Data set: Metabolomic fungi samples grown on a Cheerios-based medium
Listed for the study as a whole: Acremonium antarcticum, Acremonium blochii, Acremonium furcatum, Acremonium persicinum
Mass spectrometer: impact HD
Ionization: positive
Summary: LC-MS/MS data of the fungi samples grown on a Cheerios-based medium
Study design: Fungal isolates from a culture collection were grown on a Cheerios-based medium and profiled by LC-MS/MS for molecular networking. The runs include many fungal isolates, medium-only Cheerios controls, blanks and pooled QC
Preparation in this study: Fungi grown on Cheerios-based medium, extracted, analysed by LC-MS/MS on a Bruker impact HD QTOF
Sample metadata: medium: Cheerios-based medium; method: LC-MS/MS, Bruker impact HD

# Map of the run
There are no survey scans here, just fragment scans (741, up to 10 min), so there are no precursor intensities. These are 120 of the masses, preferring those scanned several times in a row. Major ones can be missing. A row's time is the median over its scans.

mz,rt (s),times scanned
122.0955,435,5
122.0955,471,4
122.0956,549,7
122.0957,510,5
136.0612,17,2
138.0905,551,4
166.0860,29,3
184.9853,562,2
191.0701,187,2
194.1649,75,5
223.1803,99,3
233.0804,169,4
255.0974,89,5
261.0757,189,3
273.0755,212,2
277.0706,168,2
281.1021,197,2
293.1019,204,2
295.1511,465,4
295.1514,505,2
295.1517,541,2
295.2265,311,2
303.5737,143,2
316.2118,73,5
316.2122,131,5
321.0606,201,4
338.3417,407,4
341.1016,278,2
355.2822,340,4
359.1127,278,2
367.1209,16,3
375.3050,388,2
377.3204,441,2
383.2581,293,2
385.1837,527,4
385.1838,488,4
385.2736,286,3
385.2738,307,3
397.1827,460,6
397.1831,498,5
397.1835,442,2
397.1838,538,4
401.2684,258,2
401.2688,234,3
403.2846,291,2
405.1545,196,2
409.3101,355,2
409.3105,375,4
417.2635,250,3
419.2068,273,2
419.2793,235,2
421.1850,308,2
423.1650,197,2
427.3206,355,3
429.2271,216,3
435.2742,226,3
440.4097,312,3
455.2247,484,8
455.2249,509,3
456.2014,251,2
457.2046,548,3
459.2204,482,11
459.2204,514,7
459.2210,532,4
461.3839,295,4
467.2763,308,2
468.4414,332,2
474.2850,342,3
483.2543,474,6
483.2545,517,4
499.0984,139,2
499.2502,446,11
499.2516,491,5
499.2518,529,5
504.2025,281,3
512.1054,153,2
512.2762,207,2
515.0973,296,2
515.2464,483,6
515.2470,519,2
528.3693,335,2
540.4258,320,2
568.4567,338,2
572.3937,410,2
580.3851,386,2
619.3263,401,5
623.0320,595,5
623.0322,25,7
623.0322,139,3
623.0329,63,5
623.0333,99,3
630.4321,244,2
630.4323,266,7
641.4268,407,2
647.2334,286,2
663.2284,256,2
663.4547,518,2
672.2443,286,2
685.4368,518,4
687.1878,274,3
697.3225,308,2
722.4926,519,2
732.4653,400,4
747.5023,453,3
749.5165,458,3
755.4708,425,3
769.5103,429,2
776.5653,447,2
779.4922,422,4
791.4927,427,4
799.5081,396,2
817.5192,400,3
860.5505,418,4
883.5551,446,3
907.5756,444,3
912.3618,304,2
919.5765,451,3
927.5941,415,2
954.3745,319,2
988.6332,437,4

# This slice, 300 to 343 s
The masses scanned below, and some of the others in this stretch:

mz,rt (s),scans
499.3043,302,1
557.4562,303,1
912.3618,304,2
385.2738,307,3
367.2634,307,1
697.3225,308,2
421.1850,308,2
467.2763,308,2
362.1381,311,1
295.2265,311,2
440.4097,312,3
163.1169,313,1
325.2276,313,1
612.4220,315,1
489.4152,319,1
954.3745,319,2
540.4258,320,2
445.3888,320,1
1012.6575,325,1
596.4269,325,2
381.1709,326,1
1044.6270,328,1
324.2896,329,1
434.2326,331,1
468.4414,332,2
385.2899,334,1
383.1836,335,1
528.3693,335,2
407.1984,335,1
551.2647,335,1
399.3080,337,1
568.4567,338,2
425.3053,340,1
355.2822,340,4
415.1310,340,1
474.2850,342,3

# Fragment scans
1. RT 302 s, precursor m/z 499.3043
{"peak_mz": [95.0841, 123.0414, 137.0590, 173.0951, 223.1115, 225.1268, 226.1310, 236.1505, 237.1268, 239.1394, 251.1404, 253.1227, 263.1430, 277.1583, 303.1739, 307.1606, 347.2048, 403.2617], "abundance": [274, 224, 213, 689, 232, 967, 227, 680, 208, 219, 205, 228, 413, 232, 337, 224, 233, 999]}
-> Best ion formula, uncertain: C30H43O6+.

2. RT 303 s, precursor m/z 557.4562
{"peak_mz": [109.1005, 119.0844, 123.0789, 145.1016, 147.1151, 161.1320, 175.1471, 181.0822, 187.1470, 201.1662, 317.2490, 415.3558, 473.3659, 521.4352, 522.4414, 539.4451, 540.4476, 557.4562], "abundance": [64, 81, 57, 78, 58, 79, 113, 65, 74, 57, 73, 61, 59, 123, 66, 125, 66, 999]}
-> Best ion formula, uncertain: C36H61O4+.
Annotated peaks: 109.1005 = C8H13+; 119.0844 = C9H11+; 161.1320 = C12H17+; 175.1471 = C13H19+; 187.1470 = C14H19+; 415.3558 = C28H47O2+; 521.4352 = C36H57O2+; 522.4414 = C36H58O2+•; 539.4451 = C36H59O3+; 557.4562 = precursor

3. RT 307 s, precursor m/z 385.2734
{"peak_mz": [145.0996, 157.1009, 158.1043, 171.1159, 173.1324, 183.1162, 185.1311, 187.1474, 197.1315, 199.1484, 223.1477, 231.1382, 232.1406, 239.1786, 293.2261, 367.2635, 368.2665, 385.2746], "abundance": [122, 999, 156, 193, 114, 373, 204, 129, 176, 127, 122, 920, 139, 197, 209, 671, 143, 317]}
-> Ion formula C25H37O3+; adduct and structure open.
Annotated peaks: 157.1009 = C12H13+; 171.1159 = C13H15+; 173.1324 = C13H17+; 183.1162 = C14H15+; 185.1311 = C14H17+; 187.1474 = C14H19+; 197.1315 = C15H17+; 223.1477 = C17H19+; 239.1786 = C18H23+; 293.2261 = C22H29+; 385.2746 = precursor

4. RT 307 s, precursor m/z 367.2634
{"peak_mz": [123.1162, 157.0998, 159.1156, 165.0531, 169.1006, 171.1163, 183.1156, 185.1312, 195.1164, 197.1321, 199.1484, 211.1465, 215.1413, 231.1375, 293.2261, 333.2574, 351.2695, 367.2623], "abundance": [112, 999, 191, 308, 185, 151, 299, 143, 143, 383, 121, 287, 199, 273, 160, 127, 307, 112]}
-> Best ion formula, uncertain: C25H35O2+.
Annotated peaks: 123.1162 = C9H15+; 157.0998 = C12H13+; 159.1156 = C12H15+; 169.1006 = C13H13+; 171.1163 = C13H15+; 183.1156 = C14H15+; 185.1312 = C14H17+; 195.1164 = C15H15+; 197.1321 = C15H17+; 211.1465 = C16H19+; 215.1413 = C15H19O+; 231.1375 = C15H19O2+; 293.2261 = C22H29+; 367.2623 = precursor
Structure candidates, most likely first: 3-hydroxy-12'-apo-beta-carotenal, CC(C=O)=CC=CC=C(C)C=CC=C(C)C=CC1=C(C)CC(O)CC1(C)C as [M+H]+ (0.08); Persicaxanthin, CC(C=CC=C(C)C=CC12OC1(C)CC(O)CC2(C)C)=CC=CC=C(C)CO as [M+H-H2O]+ (0.05); none of these (0.87)

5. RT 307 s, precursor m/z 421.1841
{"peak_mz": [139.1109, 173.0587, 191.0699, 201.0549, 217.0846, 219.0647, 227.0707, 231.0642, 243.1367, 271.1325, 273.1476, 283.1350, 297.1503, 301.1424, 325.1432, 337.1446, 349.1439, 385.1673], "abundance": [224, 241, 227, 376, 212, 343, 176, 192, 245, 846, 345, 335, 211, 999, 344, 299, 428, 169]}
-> C22H29O8+; most likely C22H28O8 as [M+H]+. No structure assigned. Class: Organooxygen compounds.
Annotated peaks: 139.1109 = C9H15O+; 173.0587 = C11H9O2+; 191.0699 = C11H11O3+; 217.0846 = C13H13O3+; 219.0647 = C12H11O4+; 231.0642 = C13H11O4+; 243.1367 = C16H19O2+; 271.1325 = C17H19O3+; 273.1476 = C17H21O3+; 301.1424 = C18H21O4+; 325.1432 = C20H21O4+

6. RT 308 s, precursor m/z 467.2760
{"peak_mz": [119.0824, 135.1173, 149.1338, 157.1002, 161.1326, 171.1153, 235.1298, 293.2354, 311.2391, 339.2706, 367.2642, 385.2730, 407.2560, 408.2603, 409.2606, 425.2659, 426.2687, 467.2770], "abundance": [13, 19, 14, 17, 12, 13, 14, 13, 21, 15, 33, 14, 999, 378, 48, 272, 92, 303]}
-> C27H40NaO5+; most likely C27H40O5 as [M+Na]+. No structure assigned. Class: Steroids and steroid derivatives.
Annotated peaks: 407.2560 = C27H35O3+; 467.2770 = precursor

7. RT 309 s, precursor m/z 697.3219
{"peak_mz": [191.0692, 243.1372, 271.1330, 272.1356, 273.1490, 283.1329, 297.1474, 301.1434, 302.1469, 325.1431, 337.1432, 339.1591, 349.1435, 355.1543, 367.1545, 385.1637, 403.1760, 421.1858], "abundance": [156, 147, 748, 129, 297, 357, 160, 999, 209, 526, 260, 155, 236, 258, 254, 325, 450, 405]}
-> [M+H]+ of C38H48O12; best candidate, uncertain: Stromemycin, CCCC=CC=CCCc1cc(OC(=O)c2c(CCC=CC=CCCC)cc(O)c(C3OC(CO)C(O)C(O)C3O)c2O)cc(O)c1C(=O)O.
Annotated peaks: 191.0692 = C11H11O3+; 243.1372 = C16H19O2+; 271.1330 = C17H19O3+; 283.1329 = C18H19O3+; 297.1474 = C19H21O3+; 301.1434 = C18H21O4+; 325.1431 = C20H21O4+; 337.1432 = C21H21O4+; 339.1591 = C21H23O4+; 349.1435 = C22H21O4+; 385.1637 = C22H25O6+; 421.1858 = C22H29O8+
Structure candidates for C38H48O12 [M+H]+, most likely first: Stromemycin, CCCC=CC=CCCc1cc(OC(=O)c2c(CCC=CC=CCCC)cc(O)c(C3OC(CO)C(O)C(O)C3O)c2O)cc(O)c1C(=O)O (0.58); CCCC=CC=CCCc1cc(C(=O)O)c(O)cc1OC(=O)c1c(CCC=CC=CCCC)cc(O)c(C2OC(CO)C(O)C(O)C2O)c1O (0.04); none of these (0.38)

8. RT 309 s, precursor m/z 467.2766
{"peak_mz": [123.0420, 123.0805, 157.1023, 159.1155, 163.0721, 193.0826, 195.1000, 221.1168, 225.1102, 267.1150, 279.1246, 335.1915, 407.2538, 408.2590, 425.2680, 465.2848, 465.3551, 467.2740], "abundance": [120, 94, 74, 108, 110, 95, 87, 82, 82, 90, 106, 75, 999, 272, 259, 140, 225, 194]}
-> Ion formula C27H40NaO5+; adduct and structure open.
Annotated peaks: 123.0805 = C8H11O+; 159.1155 = C12H15+; 163.0721 = C8H12NaO2+; 193.0826 = C9H14NaO3+; 195.1000 = C11H15O3+; 221.1168 = C13H17O3+; 407.2538 = C25H36NaO3+; 425.2680 = C27H37O4+; 467.2740 = precursor

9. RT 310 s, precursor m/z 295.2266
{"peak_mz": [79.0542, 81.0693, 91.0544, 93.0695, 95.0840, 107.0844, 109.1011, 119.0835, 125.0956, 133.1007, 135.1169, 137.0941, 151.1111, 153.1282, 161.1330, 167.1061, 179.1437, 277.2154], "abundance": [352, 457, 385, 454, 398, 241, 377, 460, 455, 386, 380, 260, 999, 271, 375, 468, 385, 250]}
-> Ion formula C18H31O3+; adduct and structure open.
Annotated peaks: 79.0542 = C6H7+; 81.0693 = C6H9+; 91.0544 = C7H7+; 93.0695 = C7H9+; 107.0844 = C8H11+; 109.1011 = C8H13+; 125.0956 = C8H13O+; 133.1007 = C10H13+; 135.1169 = C10H15+; 151.1111 = C10H15O+; 167.1061 = C10H15O2+; 277.2154 = C18H29O2+

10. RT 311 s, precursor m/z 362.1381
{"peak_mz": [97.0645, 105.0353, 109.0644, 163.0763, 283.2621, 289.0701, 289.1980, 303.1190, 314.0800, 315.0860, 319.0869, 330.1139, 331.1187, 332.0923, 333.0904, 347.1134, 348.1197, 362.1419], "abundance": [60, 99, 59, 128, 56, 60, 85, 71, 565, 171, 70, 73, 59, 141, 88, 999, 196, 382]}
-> Best ion formula, uncertain: C22H20NO4+.
Annotated peaks: 97.0645 = C6H9O+; 109.0644 = C7H9O+; 314.0800 = C20H12NO3+; 347.1134 = C21H17NO4+•
Structure candidates for C22H21NO5 [M+H-H2O]+, most likely first: Angoline, COc1ccc2c(c1OC)C(OC)N(C)c1c-2ccc2cc3c(cc12)OCO3 (0.13); none of these (0.87)

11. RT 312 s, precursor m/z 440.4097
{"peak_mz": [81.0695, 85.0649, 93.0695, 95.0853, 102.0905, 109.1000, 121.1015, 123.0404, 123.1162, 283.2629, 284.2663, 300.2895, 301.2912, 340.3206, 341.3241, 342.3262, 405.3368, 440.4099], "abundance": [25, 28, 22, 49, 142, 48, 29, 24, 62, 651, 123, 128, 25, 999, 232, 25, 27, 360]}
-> C27H54NO3+; most likely C27H53NO3 as [M+H]+. No structure assigned.
Annotated peaks: 95.0853 = C7H11+; 102.0905 = C5H12NO+; 109.1000 = C8H13+; 123.1162 = C9H15+; 283.2629 = C18H35O2+; 300.2895 = C18H38NO2+; 340.3206 = C21H42NO2+; 440.4099 = precursor
Structure candidates for C27H53NO3 [M+H]+, most likely first: CCCCCCCCCCCCCCCC(=O)OCCN1C(C)(C)CC(O)CC1(C)C (in silico) (0.20); none of these (0.80)

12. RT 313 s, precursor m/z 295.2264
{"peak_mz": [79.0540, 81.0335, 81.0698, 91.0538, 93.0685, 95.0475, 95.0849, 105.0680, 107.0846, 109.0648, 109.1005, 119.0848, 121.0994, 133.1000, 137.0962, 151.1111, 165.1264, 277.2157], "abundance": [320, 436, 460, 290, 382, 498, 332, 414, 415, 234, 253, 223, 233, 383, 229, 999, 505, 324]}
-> A weak lead: FA 18:3;O, C18H30O3, [M+H]+.
Annotated peaks: 79.0540 = C6H7+; 81.0335 = C5H5O+; 81.0698 = C6H9+; 91.0538 = C7H7+; 95.0849 = C7H11+; 107.0846 = C8H11+; 109.0648 = C7H9O+; 109.1005 = C8H13+; 119.0848 = C9H11+; 133.1000 = C10H13+; 137.0962 = C9H13O+; 151.1111 = C10H15O+; 165.1264 = C11H17O+; 277.2157 = C18H29O2+

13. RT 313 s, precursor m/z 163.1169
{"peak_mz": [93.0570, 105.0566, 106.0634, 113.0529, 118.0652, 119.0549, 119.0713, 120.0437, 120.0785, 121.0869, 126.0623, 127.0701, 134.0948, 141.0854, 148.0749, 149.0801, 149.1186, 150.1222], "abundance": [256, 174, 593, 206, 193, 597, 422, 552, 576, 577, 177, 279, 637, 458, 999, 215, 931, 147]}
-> No confident formula. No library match.

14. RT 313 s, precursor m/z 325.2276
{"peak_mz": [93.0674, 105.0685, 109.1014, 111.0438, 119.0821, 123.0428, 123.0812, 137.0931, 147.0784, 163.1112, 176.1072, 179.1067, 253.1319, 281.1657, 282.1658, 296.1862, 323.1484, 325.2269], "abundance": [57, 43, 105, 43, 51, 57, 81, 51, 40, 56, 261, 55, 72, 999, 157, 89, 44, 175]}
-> Ion formula C21H29N2O+; adduct and structure open. This scan alone may not settle the call.

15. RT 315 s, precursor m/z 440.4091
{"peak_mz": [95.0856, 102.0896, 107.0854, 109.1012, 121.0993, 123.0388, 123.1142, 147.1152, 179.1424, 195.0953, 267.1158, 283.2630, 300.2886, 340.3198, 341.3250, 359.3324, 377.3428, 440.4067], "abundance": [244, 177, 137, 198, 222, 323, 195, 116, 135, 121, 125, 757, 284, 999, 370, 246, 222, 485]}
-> Best ion formula, uncertain: C27H54NO3+.
Annotated peaks: 95.0856 = C7H11+; 107.0854 = C8H11+; 109.1012 = C8H13+; 179.1424 = C12H19O+; 283.2630 = C18H35O2+; 300.2886 = C18H38NO2+; 340.3198 = C21H42NO2+; 440.4067 = precursor

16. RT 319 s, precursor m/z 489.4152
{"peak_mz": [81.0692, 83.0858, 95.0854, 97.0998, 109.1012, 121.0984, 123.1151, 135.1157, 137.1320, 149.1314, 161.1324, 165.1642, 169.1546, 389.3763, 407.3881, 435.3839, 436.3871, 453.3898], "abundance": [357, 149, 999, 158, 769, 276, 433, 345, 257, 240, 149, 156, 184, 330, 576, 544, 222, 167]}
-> Formula candidates: C28H57O6+, score 0.57. Top candidate: [M+H]+ of C28H56O6. Assuming C28H57O6+: peaks explained: 407.3881 C27H51O2+, 389.3763 C27H49O+, 161.1324 C12H17+, 149.1314 C11H17+, 137.1320 C10H17+, 135.1157 C10H15+, 109.1012 C8H13+, 97.0998 C7H13+, 95.0854 C7H11+, 83.0858 C6H11+, 81.0692 C6H9+. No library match.

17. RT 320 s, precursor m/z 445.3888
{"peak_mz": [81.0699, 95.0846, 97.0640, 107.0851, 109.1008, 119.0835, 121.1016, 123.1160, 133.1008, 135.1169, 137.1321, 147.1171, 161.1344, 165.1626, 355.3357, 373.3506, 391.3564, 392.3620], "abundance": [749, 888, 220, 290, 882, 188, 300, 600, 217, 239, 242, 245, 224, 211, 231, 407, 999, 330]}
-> C26H53O5+; most likely C26H52O5 as [M+H]+. No structure assigned.
Annotated peaks: 81.0699 = C6H9+; 95.0846 = C7H11+; 97.0640 = C6H9O+; 107.0851 = C8H11+; 109.1008 = C8H13+; 121.1016 = C9H13+; 123.1160 = C9H15+; 133.1008 = C10H13+; 135.1169 = C10H15+; 137.1321 = C10H17+; 147.1171 = C11H15+; 165.1626 = C12H21+; 355.3357 = C26H43+; 391.3564 = C26H47O2+

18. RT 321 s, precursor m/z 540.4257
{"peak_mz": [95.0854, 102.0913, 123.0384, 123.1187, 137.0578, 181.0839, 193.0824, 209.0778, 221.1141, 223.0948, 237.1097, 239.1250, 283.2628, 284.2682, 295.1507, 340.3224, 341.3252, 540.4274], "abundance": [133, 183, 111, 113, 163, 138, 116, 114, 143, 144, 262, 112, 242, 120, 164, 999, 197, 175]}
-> Best ion formula, uncertain: C31H58NO6+.

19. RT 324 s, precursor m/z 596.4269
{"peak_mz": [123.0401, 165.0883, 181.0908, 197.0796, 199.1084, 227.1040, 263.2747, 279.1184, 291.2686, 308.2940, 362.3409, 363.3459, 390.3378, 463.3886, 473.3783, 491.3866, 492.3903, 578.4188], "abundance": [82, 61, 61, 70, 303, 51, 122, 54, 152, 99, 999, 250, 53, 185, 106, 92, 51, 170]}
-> Best ion formula, uncertain: C32H58N3O7+.
Annotated peaks: 197.0796 = C10H13O4+; 279.1184 = C10H19N2O7+; 308.2940 = C20H38NO+; 362.3409 = C24H44NO+; 463.3886 = C28H51N2O3+
Structure candidates for C32H57N3O7 [M+H]+, most likely first: Stevastelin E3, C=C1NC(=O)C(C(C)O)NC(=O)C(C(C)C)NC(=O)C(C)C(C(C)C(O)CCCCCCCCCCCCC)OC1=O (0.21); none of these (0.79)

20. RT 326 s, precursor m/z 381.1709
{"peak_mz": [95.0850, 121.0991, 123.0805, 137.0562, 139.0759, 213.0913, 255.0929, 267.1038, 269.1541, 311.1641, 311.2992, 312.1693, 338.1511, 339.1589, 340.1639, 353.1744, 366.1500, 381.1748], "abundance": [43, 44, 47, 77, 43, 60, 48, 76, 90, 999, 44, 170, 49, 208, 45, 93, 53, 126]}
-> C23H25O5+; most likely C23H24O5 as [M+H]+. No structure assigned.
Annotated peaks: 95.0850 = C7H11+; 123.0805 = C8H11O+; 311.1641 = C20H23O3+; 339.1589 = C21H23O4+; 353.1744 = C22H25O4+
Structure candidates for C23H24O5 [M+H]+, most likely first: rotiorin, CCC(C)C=C(C)C=CC1=CC2=CC3=C(C(C)=O)C(=O)OC3(C)C(=O)C2=CO1 (0.35); CCC(C)C=C(C)C=CC1=CC2=CC(=O)C3(C)OC(=O)C(C(C)=O)=C3C2=CO1 (0.20); none of these (0.45)

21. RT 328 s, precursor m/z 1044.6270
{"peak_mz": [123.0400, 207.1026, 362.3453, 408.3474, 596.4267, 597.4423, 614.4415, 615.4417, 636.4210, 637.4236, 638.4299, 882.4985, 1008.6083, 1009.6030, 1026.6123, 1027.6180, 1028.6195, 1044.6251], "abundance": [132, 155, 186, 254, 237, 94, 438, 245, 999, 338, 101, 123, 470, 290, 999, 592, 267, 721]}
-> Best ion formula, uncertain: C58H86N5O12+.
Annotated peaks: 207.1026 = C15H13N+•; 408.3474 = C28H44N2+•; 1026.6123 = C58H84N5O11+; 1027.6180 = C58H85N5O11+•; 1044.6251 = precursor

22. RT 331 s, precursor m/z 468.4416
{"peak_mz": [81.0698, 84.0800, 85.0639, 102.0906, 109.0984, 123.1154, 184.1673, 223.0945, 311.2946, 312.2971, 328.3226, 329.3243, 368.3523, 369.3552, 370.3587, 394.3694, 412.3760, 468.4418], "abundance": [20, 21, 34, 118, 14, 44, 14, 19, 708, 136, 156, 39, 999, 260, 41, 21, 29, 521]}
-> Tentatively CCCCCCCCCCCCCCCCCC(=O)OCCN1C(C)(C)CC(O)CC1(C)C or a related isomer (C29H57NO3, [M+H]+). Class: Fatty Acyls.
Annotated peaks: 102.0906 = C5H12NO+; 123.1154 = C9H15+; 311.2946 = C20H39O2+; 368.3523 = C23H46NO2+; 468.4418 = precursor

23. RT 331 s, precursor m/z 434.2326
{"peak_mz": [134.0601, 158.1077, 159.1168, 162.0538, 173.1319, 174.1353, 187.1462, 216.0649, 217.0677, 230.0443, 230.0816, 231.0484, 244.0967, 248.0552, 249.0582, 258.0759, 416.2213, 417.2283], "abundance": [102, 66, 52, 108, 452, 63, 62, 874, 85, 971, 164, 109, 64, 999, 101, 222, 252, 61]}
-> C27H32NO4+; most likely C27H31NO4 as [M+H]+. No structure assigned.
Annotated peaks: 134.0601 = C8H8NO+; 159.1168 = C12H15+; 162.0538 = C9H8NO2+; 173.1319 = C13H17+; 216.0649 = C12H10NO3+; 230.0443 = C12H8NO4+; 244.0967 = C14H14NO3+; 258.0759 = C14H12NO4+; 416.2213 = C27H30NO3+
Structure candidates for C27H31NO4 [M+H]+, most likely first: Ilicicolin H, CC=CC1C(C(=O)c2c(O)ncc(-c3ccc(O)cc3)c2O)C=C(C)C2CCC(C)CC21 (0.50); CC1CCC2C(C=CC(C)C2(C)C=CC(=O)c2c(O)c(-c3ccc(O)cc3)c[nH]c2=O)C1 (0.08); none of these (0.42)

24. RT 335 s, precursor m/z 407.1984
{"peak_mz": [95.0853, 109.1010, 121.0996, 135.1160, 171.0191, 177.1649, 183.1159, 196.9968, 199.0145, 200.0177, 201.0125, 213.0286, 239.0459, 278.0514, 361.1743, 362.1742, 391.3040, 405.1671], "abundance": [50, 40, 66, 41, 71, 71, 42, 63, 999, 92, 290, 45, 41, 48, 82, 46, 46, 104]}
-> C23H32ClO4+; most likely C23H31ClO4 as [M+H]+. No structure assigned. Class: Prenol lipids.
Annotated peaks: 95.0853 = C7H11+; 109.1010 = C8H13+; 135.1160 = C10H15+; 171.0191 = C8H8ClO2+; 183.1159 = C14H15+; 199.0145 = C9H8ClO3+; 239.0459 = C12H12ClO3+
Structure candidates for C23H31ClO4 [M+H]+, most likely first: Ilicicolin C, CC(=CCc1c(O)c(Cl)c(C)c(C=O)c1O)CCC1(C)C(C)CCC(=O)C1C (0.35); C=C1CCC(O)C(C)(C)C1CCC(C)=CCc1c(O)c(Cl)c(C)c(C=O)c1O (0.16); CC(C=CC1(C)C(C)CCC(O)C1C)=CCc1c(O)c(Cl)c(C)c(C=O)c1O (0.05); LL-Z1272alpha epoxide, CC(=CCc1c(O)c(Cl)c(C)c(C=O)c1O)CCC=C(C)CCC1OC1(C)C (0.04); none of these (0.40)

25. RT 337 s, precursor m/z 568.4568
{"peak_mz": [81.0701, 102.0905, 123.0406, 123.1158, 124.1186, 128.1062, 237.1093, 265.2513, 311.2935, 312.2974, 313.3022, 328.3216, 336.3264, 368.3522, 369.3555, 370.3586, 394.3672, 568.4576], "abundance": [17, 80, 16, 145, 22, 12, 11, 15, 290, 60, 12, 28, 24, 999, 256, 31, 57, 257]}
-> C33H62NO6+; most likely C33H61NO6 as [M+H]+. No structure assigned.
Annotated peaks: 102.0905 = C5H12NO+; 123.1158 = C9H15+; 311.2935 = C20H39O2+; 368.3522 = C23H46NO2+; 394.3672 = C25H48NO2+; 568.4576 = precursor
Structure candidates for C33H61NO6 [M+H]+, most likely first: CCCCCCCCCCCCCCCCCC(=O)OCCN1C(C)(C)CC(OC(=O)CCC(=O)O)CC1(C)C (in silico) (0.21); none of these (0.79)

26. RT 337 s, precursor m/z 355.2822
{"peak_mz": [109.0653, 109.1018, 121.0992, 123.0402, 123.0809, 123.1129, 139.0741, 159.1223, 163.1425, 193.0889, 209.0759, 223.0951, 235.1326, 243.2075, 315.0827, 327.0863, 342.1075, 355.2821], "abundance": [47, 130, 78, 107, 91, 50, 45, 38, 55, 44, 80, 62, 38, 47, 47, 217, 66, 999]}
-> Best ion formula, uncertain: C21H39O4+. This scan alone may not settle the call.

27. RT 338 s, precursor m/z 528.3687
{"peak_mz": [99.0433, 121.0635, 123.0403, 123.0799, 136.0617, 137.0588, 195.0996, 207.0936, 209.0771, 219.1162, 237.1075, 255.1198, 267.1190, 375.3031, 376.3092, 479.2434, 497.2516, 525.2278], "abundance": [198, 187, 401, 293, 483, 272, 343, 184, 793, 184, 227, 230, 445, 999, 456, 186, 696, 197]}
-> Best ion formula, uncertain: C32H50NO5+.

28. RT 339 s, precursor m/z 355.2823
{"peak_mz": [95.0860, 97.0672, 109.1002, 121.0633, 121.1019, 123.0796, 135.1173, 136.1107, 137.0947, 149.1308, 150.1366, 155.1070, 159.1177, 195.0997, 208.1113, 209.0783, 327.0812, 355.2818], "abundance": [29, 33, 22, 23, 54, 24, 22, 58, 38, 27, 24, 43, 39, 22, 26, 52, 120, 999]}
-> Best ion formula, uncertain: C21H39O4+. This scan alone may not settle the call.

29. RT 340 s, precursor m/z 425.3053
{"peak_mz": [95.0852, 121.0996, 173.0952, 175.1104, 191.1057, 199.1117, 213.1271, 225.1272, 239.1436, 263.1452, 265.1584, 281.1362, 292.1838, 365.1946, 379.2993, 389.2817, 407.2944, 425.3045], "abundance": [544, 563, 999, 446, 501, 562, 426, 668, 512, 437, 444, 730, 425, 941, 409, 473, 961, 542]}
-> Ion formula C28H41O3+; adduct and structure open.
Annotated peaks: 95.0852 = C7H11+; 173.0952 = C12H13O+; 175.1104 = C12H15O+; 191.1057 = C12H15O2+; 199.1117 = C14H15O+; 213.1271 = C15H17O+; 225.1272 = C16H17O+; 265.1584 = C19H21O+; 379.2993 = C27H39O+; 389.2817 = C28H37O+; 407.2944 = C28H39O2+; 425.3045 = precursor

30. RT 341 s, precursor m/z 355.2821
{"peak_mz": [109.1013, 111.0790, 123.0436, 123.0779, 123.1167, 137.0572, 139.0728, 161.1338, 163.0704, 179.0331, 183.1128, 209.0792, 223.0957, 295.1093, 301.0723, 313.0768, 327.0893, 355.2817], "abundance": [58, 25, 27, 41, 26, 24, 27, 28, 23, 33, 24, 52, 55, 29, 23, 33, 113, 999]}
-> Small ions: 123.1167 C9H15+, 109.1013 C8H13+. No confident formula. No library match.

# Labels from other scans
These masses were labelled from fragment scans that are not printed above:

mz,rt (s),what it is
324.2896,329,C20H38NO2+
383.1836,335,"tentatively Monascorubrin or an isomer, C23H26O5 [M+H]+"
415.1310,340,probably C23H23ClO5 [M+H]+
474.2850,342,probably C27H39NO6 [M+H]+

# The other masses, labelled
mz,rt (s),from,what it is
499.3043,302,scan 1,tentatively C30H43O6+
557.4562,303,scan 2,tentatively C36H61O4+
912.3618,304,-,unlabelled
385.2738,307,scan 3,C25H37O3+
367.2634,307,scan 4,tentatively C25H35O2+
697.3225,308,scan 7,"tentatively Stromemycin, C38H48O12 [M+H]+"
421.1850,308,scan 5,probably C22H28O8 [M+H]+
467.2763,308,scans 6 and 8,probably C27H40O5 [M+Na]+
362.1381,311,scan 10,tentatively C22H20NO4+
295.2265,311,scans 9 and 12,"tentatively FA 18:3;O, C18H30O3 [M+H]+"
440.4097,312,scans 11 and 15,probably C27H53NO3 [M+H]+
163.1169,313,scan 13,unlabelled
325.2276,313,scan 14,probably C21H29N2O+
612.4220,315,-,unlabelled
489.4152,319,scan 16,unlabelled
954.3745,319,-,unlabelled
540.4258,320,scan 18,tentatively C31H58NO6+
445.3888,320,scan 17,probably C26H52O5 [M+H]+
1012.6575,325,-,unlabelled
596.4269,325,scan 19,tentatively C32H58N3O7+
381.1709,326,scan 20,probably C23H24O5 [M+H]+
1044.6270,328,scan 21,tentatively C58H86N5O12+
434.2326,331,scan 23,probably C27H31NO4 [M+H]+
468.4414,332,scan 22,"tentatively CCCCCCCCCCCCCCCCCC(=O)OCCN1C(C)(C)CC(O)CC1(C)C or an isomer, C29H57NO3 [M+H]+, usually a lab contaminant"
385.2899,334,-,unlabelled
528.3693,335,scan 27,tentatively C32H50NO5+
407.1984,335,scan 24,probably C23H31ClO4 [M+H]+
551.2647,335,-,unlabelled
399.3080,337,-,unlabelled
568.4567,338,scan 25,probably C33H61NO6 [M+H]+
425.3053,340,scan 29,C28H41O3+
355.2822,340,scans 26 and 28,tentatively C21H39O4+